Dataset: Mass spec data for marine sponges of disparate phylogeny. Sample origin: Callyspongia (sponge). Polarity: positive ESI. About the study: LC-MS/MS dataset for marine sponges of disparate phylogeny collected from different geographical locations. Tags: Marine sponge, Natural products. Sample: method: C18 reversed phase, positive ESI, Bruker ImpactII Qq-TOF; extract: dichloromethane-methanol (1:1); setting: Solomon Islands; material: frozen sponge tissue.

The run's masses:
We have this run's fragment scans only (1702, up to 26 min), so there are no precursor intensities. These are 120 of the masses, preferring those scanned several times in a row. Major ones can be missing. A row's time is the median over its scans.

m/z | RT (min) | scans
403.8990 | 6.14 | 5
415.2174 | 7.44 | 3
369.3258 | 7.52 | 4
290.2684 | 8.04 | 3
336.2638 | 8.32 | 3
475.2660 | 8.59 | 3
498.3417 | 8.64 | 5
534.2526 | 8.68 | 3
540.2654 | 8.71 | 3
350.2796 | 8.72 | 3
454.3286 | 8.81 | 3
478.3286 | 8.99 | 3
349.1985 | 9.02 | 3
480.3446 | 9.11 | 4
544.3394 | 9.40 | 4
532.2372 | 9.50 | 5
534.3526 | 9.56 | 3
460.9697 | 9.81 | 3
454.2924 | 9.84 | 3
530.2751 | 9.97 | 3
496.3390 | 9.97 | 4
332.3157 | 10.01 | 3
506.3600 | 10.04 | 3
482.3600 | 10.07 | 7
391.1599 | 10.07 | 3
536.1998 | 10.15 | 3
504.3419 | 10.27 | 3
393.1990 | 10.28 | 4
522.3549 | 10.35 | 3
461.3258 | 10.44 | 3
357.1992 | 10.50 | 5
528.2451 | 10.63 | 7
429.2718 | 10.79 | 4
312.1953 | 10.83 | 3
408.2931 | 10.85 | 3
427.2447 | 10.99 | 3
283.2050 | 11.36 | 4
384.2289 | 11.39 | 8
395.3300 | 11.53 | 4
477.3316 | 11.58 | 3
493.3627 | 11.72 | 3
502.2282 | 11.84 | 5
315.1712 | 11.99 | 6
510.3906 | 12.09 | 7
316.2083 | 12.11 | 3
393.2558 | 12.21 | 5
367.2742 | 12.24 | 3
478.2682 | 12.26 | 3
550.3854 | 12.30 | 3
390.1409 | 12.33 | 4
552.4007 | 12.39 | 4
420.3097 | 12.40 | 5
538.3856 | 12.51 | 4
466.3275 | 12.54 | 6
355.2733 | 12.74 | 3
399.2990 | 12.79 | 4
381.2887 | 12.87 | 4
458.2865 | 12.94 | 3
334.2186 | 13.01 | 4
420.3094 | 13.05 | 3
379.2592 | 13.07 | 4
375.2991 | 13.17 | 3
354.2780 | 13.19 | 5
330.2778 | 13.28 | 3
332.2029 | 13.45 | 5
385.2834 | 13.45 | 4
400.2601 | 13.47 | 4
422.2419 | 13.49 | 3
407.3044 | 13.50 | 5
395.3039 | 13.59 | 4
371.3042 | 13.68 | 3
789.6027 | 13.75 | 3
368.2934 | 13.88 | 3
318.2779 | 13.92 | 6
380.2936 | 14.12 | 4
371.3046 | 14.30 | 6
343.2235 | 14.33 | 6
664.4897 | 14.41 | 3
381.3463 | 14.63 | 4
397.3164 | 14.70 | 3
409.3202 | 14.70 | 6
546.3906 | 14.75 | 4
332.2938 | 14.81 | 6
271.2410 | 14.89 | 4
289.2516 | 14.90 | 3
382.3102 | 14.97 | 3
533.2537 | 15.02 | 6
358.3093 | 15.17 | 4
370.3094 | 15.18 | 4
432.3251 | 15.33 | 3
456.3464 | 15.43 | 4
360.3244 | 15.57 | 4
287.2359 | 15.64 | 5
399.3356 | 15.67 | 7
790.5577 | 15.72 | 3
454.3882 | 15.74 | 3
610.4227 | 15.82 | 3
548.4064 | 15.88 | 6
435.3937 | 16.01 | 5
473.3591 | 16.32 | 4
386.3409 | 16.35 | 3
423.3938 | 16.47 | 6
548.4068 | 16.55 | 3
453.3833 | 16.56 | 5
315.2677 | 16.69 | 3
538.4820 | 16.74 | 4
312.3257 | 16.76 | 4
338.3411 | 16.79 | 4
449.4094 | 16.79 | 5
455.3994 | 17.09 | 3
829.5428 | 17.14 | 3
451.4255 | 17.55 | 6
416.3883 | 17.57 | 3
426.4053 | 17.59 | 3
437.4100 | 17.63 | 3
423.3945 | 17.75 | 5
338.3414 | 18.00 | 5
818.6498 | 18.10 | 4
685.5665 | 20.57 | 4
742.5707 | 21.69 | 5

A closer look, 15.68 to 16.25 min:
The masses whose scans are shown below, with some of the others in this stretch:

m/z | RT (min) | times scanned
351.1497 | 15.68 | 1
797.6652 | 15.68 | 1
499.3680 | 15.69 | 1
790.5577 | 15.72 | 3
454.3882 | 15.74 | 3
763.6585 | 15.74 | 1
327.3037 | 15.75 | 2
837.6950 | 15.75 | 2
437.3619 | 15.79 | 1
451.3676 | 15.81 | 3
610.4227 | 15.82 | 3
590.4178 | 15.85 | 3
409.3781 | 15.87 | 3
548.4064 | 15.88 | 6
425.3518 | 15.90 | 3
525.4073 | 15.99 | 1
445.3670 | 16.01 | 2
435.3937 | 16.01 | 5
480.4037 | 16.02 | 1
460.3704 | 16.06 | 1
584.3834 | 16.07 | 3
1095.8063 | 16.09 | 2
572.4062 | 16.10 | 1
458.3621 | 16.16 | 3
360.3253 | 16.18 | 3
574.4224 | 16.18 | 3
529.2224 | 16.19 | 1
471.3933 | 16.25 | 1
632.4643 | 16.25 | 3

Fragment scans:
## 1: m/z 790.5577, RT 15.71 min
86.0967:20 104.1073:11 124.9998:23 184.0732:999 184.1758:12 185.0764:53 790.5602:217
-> Likely formula C42H80NO10P ([M+H]+, ion C42H81NO10P+).
Fragment ions:
790.5602 = C42H81NO10P+ precursor
184.0732 = C5H15NO4P+

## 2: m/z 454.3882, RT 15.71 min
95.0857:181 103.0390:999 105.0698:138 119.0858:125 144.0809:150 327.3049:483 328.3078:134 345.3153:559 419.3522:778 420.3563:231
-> Tentatively the lipid MG 24:3 (C27H48O4, [M+NH4]+).
Fragment ions:
419.3522 = C27H47O3+ (H2O + NH3 lost)
345.3153 = C24H41O+
327.3049 = C24H39+
119.0858 = C9H11+
105.0698 = C8H9+
103.0390 = C4H7O3+
95.0857 = C7H11+

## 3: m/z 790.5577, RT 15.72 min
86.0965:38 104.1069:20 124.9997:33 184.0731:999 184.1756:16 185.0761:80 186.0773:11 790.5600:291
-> Likely formula C42H80NO10P ([M+H]+, ion C42H81NO10P+). Class: Glycerophospholipids.
Fragment ions:
790.5600 = C42H81NO10P+ precursor
184.0731 = C5H15NO4P+

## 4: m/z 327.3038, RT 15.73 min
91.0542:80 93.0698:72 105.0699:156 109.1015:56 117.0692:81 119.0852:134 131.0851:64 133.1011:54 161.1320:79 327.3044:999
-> Ion formula C24H39+; adduct and structure open.
Fragment ions:
327.3044 = C24H39+ precursor
161.1320 = C12H17+
133.1011 = C10H13+
131.0851 = C10H11+
119.0852 = C9H11+
117.0692 = C9H9+
109.1015 = C8H13+
105.0699 = C8H9+
93.0698 = C7H9+
91.0542 = C7H7+

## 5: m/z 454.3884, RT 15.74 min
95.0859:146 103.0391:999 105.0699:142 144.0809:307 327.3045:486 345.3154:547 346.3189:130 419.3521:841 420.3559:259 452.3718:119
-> Ion formula C27H52NO4+; adduct and structure open.
Fragment ions:
419.3521 = C27H47O3+ (H2O + NH3 lost)
345.3154 = C24H41O+
327.3045 = C24H39+
105.0699 = C8H9+
103.0391 = C4H7O3+
95.0859 = C7H11+

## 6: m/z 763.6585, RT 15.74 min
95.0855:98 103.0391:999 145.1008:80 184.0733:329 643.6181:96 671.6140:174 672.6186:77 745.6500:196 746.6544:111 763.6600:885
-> Precursor loses H2O to 745.6500. By mass alone: 145.1008 C11H13+, 103.0391 C4H7O3+, 95.0855 C7H11+.

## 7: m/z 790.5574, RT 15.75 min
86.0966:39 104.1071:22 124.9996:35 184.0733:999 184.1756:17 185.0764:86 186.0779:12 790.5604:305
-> Likely formula C42H80NO10P ([M+H]+, ion C42H81NO10P+).
Fragment ions:
790.5604 = C42H81NO10P+ precursor
184.0733 = C5H15NO4P+

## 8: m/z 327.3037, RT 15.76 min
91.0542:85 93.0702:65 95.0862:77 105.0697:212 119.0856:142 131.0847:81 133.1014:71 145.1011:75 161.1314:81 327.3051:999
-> Ion formula C24H39+; adduct and structure open.
Fragment ions:
327.3051 = C24H39+ precursor
161.1314 = C12H17+
145.1011 = C11H13+
133.1014 = C10H13+
131.0847 = C10H11+
119.0856 = C9H11+
105.0697 = C8H9+
95.0862 = C7H11+
93.0702 = C7H9+
91.0542 = C7H7+

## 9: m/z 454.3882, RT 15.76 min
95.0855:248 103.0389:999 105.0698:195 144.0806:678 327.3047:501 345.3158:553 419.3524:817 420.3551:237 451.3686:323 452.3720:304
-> Ion formula C27H52NO4+; adduct and structure open.
Fragment ions:
419.3524 = C27H47O3+ (H2O + NH3 lost)
345.3158 = C24H41O+
327.3047 = C24H39+
105.0698 = C8H9+
103.0389 = C4H7O3+
95.0855 = C7H11+

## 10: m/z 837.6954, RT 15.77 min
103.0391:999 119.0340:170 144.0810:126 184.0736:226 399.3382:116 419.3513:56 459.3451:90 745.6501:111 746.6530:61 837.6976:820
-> Ion formula probably C54H93O6+.
Fragment ions:
837.6976 = C54H93O6+ precursor
745.6501 = C51H85O3+ (C3H8O3 lost)
459.3451 = C29H47O4+
419.3513 = C27H47O3+
119.0340 = C4H7O4+
103.0391 = C4H7O3+

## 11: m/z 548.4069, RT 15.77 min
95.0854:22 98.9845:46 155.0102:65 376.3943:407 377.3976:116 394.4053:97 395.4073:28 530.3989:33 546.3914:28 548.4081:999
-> Likely the lipid LPE O-24:2 (C29H58NO6P, [M+H]+).
Fragment ions:
548.4081 = C29H59NO6P+ precursor
530.3989 = C29H57NO5P+ (H2O lost)
394.4053 = C26H52NO+
376.3943 = C26H50N+
155.0102 = C3H8O5P+
98.9845 = H4O4P+
95.0854 = C7H11+

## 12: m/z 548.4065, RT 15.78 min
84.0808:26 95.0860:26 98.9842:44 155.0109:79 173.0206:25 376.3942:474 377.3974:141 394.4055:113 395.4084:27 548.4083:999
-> Likely the lipid LPE O-24:2 (C29H58NO6P, [M+H]+).
Fragment ions:
548.4083 = C29H59NO6P+ precursor
394.4055 = C26H52NO+
376.3942 = C26H50N+
173.0206 = C3H10O6P+
155.0109 = C3H8O5P+
98.9842 = H4O4P+
95.0860 = C7H11+
84.0808 = C5H10N+

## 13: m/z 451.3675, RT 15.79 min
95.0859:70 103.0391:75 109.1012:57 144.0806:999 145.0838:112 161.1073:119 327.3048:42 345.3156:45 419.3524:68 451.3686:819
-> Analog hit: FA 16:1 amide of tryptamine | [M+H]+ | delta +54.0470 | +C4H6. That gives C30H46N2O ([M+H]+). The scaffold is a hypothesis.
Fragment ions:
451.3686 = C30H47N2O+ precursor
161.1073 = C10H13N2+
144.0806 = C10H10N+
109.1012 = C8H13+
95.0859 = C7H11+

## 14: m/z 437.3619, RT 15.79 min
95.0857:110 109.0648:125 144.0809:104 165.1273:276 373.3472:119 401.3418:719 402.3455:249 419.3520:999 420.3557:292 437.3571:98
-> Ion formula C27H49O4+; adduct and structure open.
Fragment ions:
437.3571 = C27H49O4+ precursor
419.3520 = C27H47O3+ (H2O lost)
401.3418 = C27H45O2+ (2 H2O lost)
373.3472 = C26H45O+ (CH2O2 + H2O lost)
165.1273 = C11H17O+
109.0648 = C7H9O+
95.0857 = C7H11+

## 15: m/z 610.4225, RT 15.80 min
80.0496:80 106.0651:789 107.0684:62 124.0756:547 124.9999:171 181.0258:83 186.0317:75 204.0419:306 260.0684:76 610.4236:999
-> By mass alone: 106.0651 C7H8N+, 80.0496 C5H6N+.

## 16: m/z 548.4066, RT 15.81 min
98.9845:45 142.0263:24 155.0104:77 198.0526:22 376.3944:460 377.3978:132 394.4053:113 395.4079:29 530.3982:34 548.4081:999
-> Likely the lipid LPE O-24:2 (C29H58NO6P, [M+H]+).
Fragment ions:
548.4081 = C29H59NO6P+ precursor
530.3982 = C29H57NO5P+ (H2O lost)
394.4053 = C26H52NO+
376.3944 = C26H50N+
198.0526 = C5H13NO5P+
155.0104 = C3H8O5P+
142.0263 = C2H9NO4P+
98.9845 = H4O4P+

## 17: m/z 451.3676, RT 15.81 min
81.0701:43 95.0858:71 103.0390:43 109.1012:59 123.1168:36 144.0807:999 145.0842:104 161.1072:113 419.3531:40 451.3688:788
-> Likely formula C30H46N2O ([M+H]+, ion C30H47N2O+).
Fragment ions:
451.3688 = C30H47N2O+ precursor
161.1072 = C10H13N2+
144.0807 = C10H10N+
109.1012 = C8H13+
95.0858 = C7H11+
81.0701 = C6H9+

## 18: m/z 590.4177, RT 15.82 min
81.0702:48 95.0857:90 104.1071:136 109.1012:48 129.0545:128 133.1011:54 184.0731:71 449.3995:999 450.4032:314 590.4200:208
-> Ion formula C31H61NO7P+; adduct and structure open. Class: Glycerophospholipids.
Fragment ions:
590.4200 = C31H61NO7P+ precursor
449.3995 = C29H53O3+
184.0731 = C5H15NO4P+
133.1011 = C10H13+
129.0545 = C6H9O3+
109.1012 = C8H13+
104.1071 = C5H14NO+
95.0857 = C7H11+
81.0702 = C6H9+

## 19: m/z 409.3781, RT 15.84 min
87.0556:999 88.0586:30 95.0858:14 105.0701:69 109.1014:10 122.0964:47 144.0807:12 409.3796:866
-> Candidate ion formulas, none certain: C25H49N2O2+ 0.88. If C25H49N2O2+: fragments: 122.0964 C8H12N+, 105.0701 C8H9+, 87.0556 C3H7N2O+.

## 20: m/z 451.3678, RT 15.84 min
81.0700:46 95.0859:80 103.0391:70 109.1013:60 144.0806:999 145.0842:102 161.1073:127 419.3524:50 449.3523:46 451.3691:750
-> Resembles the [M+H]+ spectrum of FA 16:1 amide of tryptamine (m/z 397.3213); the precursor differs by +C4H6. That gives C30H46N2O ([M+H]+). The link is tentative.
Fragment ions:
451.3691 = C30H47N2O+ precursor
161.1073 = C10H13N2+
144.0806 = C10H10N+
109.1013 = C8H13+
95.0859 = C7H11+
81.0700 = C6H9+

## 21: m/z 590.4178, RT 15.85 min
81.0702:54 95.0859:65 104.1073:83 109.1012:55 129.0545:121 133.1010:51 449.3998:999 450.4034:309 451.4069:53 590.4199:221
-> Ion formula C31H61NO7P+; adduct and structure open. Class: Glycerophospholipids.
Fragment ions:
590.4199 = C31H61NO7P+ precursor
449.3998 = C29H53O3+
133.1010 = C10H13+
129.0545 = C6H9O3+
109.1012 = C8H13+
104.1073 = C5H14NO+
95.0859 = C7H11+
81.0702 = C6H9+

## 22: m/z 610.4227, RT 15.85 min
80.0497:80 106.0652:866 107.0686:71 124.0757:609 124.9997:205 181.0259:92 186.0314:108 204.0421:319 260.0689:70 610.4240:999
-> By mass alone: 124.0757 C7H10NO+, 106.0652 C7H8N+, 80.0497 C5H6N+.

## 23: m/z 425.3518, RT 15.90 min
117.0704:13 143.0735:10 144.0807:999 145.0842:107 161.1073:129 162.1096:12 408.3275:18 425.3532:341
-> Tentatively the lipid FA 18:1 amide of tryptamine (C28H44N2O, [M+H]+).
Fragment ions:
425.3532 = C28H45N2O+ precursor
161.1073 = C10H13N2+
144.0807 = C10H10N+

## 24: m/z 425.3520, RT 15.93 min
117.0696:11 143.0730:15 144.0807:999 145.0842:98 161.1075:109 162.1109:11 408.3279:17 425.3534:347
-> Tentatively the lipid FA 18:1 amide of tryptamine (C28H44N2O, [M+H]+).
Fragment ions:
425.3534 = C28H45N2O+ precursor
161.1075 = C10H13N2+
144.0807 = C10H10N+

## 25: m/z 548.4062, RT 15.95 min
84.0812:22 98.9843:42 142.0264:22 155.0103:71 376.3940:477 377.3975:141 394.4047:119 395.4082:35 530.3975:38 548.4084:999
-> Likely the lipid LPE O-24:2 (C29H58NO6P, [M+H]+).
Fragment ions:
548.4084 = C29H59NO6P+ precursor
530.3975 = C29H57NO5P+ (H2O lost)
394.4047 = C26H52NO+
376.3940 = C26H50N+
155.0103 = C3H8O5P+
142.0264 = C2H9NO4P+
98.9843 = H4O4P+
84.0812 = C5H10N+

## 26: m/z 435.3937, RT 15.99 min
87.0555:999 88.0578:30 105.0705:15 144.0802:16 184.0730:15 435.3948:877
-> By mass alone: 87.0555 C3H7N2O+. Candidate ion formulas, none certain: C27H51N2O2+ 0.78. If right, neutral C27H50N2O2, [M+H]+.

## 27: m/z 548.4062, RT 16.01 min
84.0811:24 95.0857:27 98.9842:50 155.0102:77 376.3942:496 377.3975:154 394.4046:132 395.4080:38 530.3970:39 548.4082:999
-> Likely the lipid LPE O-24:2 (C29H58NO6P, [M+H]+).
Fragment ions:
548.4082 = C29H59NO6P+ precursor
530.3970 = C29H57NO5P+ (H2O lost)
394.4046 = C26H52NO+
376.3942 = C26H50N+
155.0102 = C3H8O5P+
98.9842 = H4O4P+
95.0857 = C7H11+
84.0811 = C5H10N+

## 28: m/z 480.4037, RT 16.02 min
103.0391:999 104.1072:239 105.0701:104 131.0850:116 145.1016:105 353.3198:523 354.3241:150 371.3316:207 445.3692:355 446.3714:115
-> Ion formula C29H54NO4+; adduct and structure open.
Fragment ions:
445.3692 = C29H49O3+ (H2O + NH3 lost)
371.3316 = C26H43O+
353.3198 = C26H41+
145.1016 = C11H13+
131.0850 = C10H11+
105.0701 = C8H9+
103.0391 = C4H7O3+

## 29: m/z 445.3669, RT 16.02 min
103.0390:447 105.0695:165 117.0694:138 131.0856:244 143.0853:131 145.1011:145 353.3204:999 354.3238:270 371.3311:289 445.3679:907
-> Ion formula probably C29H49O3+. The call may need more than this one scan.
Fragment ions:
445.3679 = C29H49O3+ precursor
371.3311 = C26H43O+ (C3H6O2 lost)
353.3204 = C26H41+ (C3H8O3 lost)
145.1011 = C11H13+
143.0853 = C11H11+
131.0856 = C10H11+
117.0694 = C9H9+
105.0695 = C8H9+
103.0390 = C4H7O3+

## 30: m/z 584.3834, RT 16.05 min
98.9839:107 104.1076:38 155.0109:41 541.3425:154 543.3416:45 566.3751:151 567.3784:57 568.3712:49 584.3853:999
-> Best formula C28H59NO7P2 as [M+H]+; not identified further.
Fragment ions:
584.3853 = C28H60NO7P2+ precursor
566.3751 = C28H58NO6P2+ (H2O lost)
541.3425 = C26H55O7P2+ (C2H5N lost)
104.1076 = C5H14NO+
98.9839 = H4O4P+

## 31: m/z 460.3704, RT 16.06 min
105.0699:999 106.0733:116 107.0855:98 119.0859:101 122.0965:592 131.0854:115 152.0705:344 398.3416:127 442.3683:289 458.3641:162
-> By mass alone: 131.0854 C10H11+, 122.0965 C8H12N+, 119.0859 C9H11+, 107.0855 C8H11+, 105.0699 C8H9+.

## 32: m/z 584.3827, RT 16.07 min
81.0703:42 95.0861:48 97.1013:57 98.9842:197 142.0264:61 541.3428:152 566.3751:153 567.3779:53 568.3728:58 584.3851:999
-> Precursor loses H2O to 566.3751. Candidate ion formulas, none certain: C28H60NO7P2+ 0.77. If right, neutral C28H59NO7P2, [M+H]+. If C28H60NO7P2+: peaks explained: 566.3751 C28H58NO6P2+, 541.3428 C26H55O7P2+, 142.0264 C2H9NO4P+, 98.9842 H4O4P+, 97.1013 C7H13+, 95.0861 C7H11+, 81.0703 C6H9+.

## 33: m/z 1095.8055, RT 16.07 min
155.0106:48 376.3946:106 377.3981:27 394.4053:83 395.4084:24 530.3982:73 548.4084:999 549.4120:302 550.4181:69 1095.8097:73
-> Ion formula probably C65H112N2O9P+. Some main peaks are unassigned, so the spectrum may be mixed.

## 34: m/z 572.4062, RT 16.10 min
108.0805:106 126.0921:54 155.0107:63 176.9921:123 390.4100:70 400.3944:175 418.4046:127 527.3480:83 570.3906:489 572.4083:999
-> Precursor loses C2H7N to 527.3480. By mass alone: 126.0921 C7H12NO+, 108.0805 C7H10N+.

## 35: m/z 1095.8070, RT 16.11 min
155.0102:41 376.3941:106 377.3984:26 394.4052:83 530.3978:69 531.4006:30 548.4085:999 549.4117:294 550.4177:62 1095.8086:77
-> Ion formula probably C65H112N2O9P+. Some main peaks are unassigned, so the spectrum may be mixed.

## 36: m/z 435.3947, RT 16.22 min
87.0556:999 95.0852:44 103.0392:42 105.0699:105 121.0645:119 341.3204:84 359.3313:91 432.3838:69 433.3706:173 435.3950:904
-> By mass alone: 105.0699 C8H9+, 87.0556 C3H7N2O+. Candidate ion formulas, none certain: C27H51N2O2+ 0.37.

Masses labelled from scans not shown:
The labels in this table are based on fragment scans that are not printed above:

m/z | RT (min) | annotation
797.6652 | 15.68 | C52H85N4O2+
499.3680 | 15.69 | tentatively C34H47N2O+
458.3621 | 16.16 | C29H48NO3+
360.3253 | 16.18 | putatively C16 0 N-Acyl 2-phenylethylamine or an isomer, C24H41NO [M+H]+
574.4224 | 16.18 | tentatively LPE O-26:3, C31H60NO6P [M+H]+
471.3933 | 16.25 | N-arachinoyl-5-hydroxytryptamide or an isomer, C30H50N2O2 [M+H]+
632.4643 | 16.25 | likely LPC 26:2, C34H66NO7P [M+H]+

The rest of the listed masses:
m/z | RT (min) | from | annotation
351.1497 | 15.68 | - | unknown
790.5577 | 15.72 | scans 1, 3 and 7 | probably C42H80NO10P [M+H]+
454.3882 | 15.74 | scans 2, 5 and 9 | tentatively MG 24:3, C27H48O4 [M+NH4]+
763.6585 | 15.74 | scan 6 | unknown
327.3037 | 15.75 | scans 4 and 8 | C24H39+
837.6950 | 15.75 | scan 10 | tentatively C54H93O6+
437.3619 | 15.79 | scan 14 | C27H49O4+
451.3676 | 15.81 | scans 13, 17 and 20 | probably C30H46N2O [M+H]+
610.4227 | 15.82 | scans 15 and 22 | unknown
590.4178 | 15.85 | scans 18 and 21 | C31H61NO7P+
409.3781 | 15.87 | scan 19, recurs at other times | unknown (perhaps background, or a peak's tail)
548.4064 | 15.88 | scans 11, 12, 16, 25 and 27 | likely LPE O-24:2, C29H58NO6P [M+H]+
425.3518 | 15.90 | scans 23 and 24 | tentatively FA 18:1 amide of tryptamine, C28H44N2O [M+H]+
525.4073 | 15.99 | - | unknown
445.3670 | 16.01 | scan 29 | tentatively C29H49O3+
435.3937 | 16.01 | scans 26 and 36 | unknown
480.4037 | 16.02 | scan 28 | C29H54NO4+
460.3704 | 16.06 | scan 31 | unknown
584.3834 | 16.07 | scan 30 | probably C28H59NO7P2 [M+H]+
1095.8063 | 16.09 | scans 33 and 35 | tentatively C65H112N2O9P+ (the spectrum may be mixed)
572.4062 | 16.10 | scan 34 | unknown
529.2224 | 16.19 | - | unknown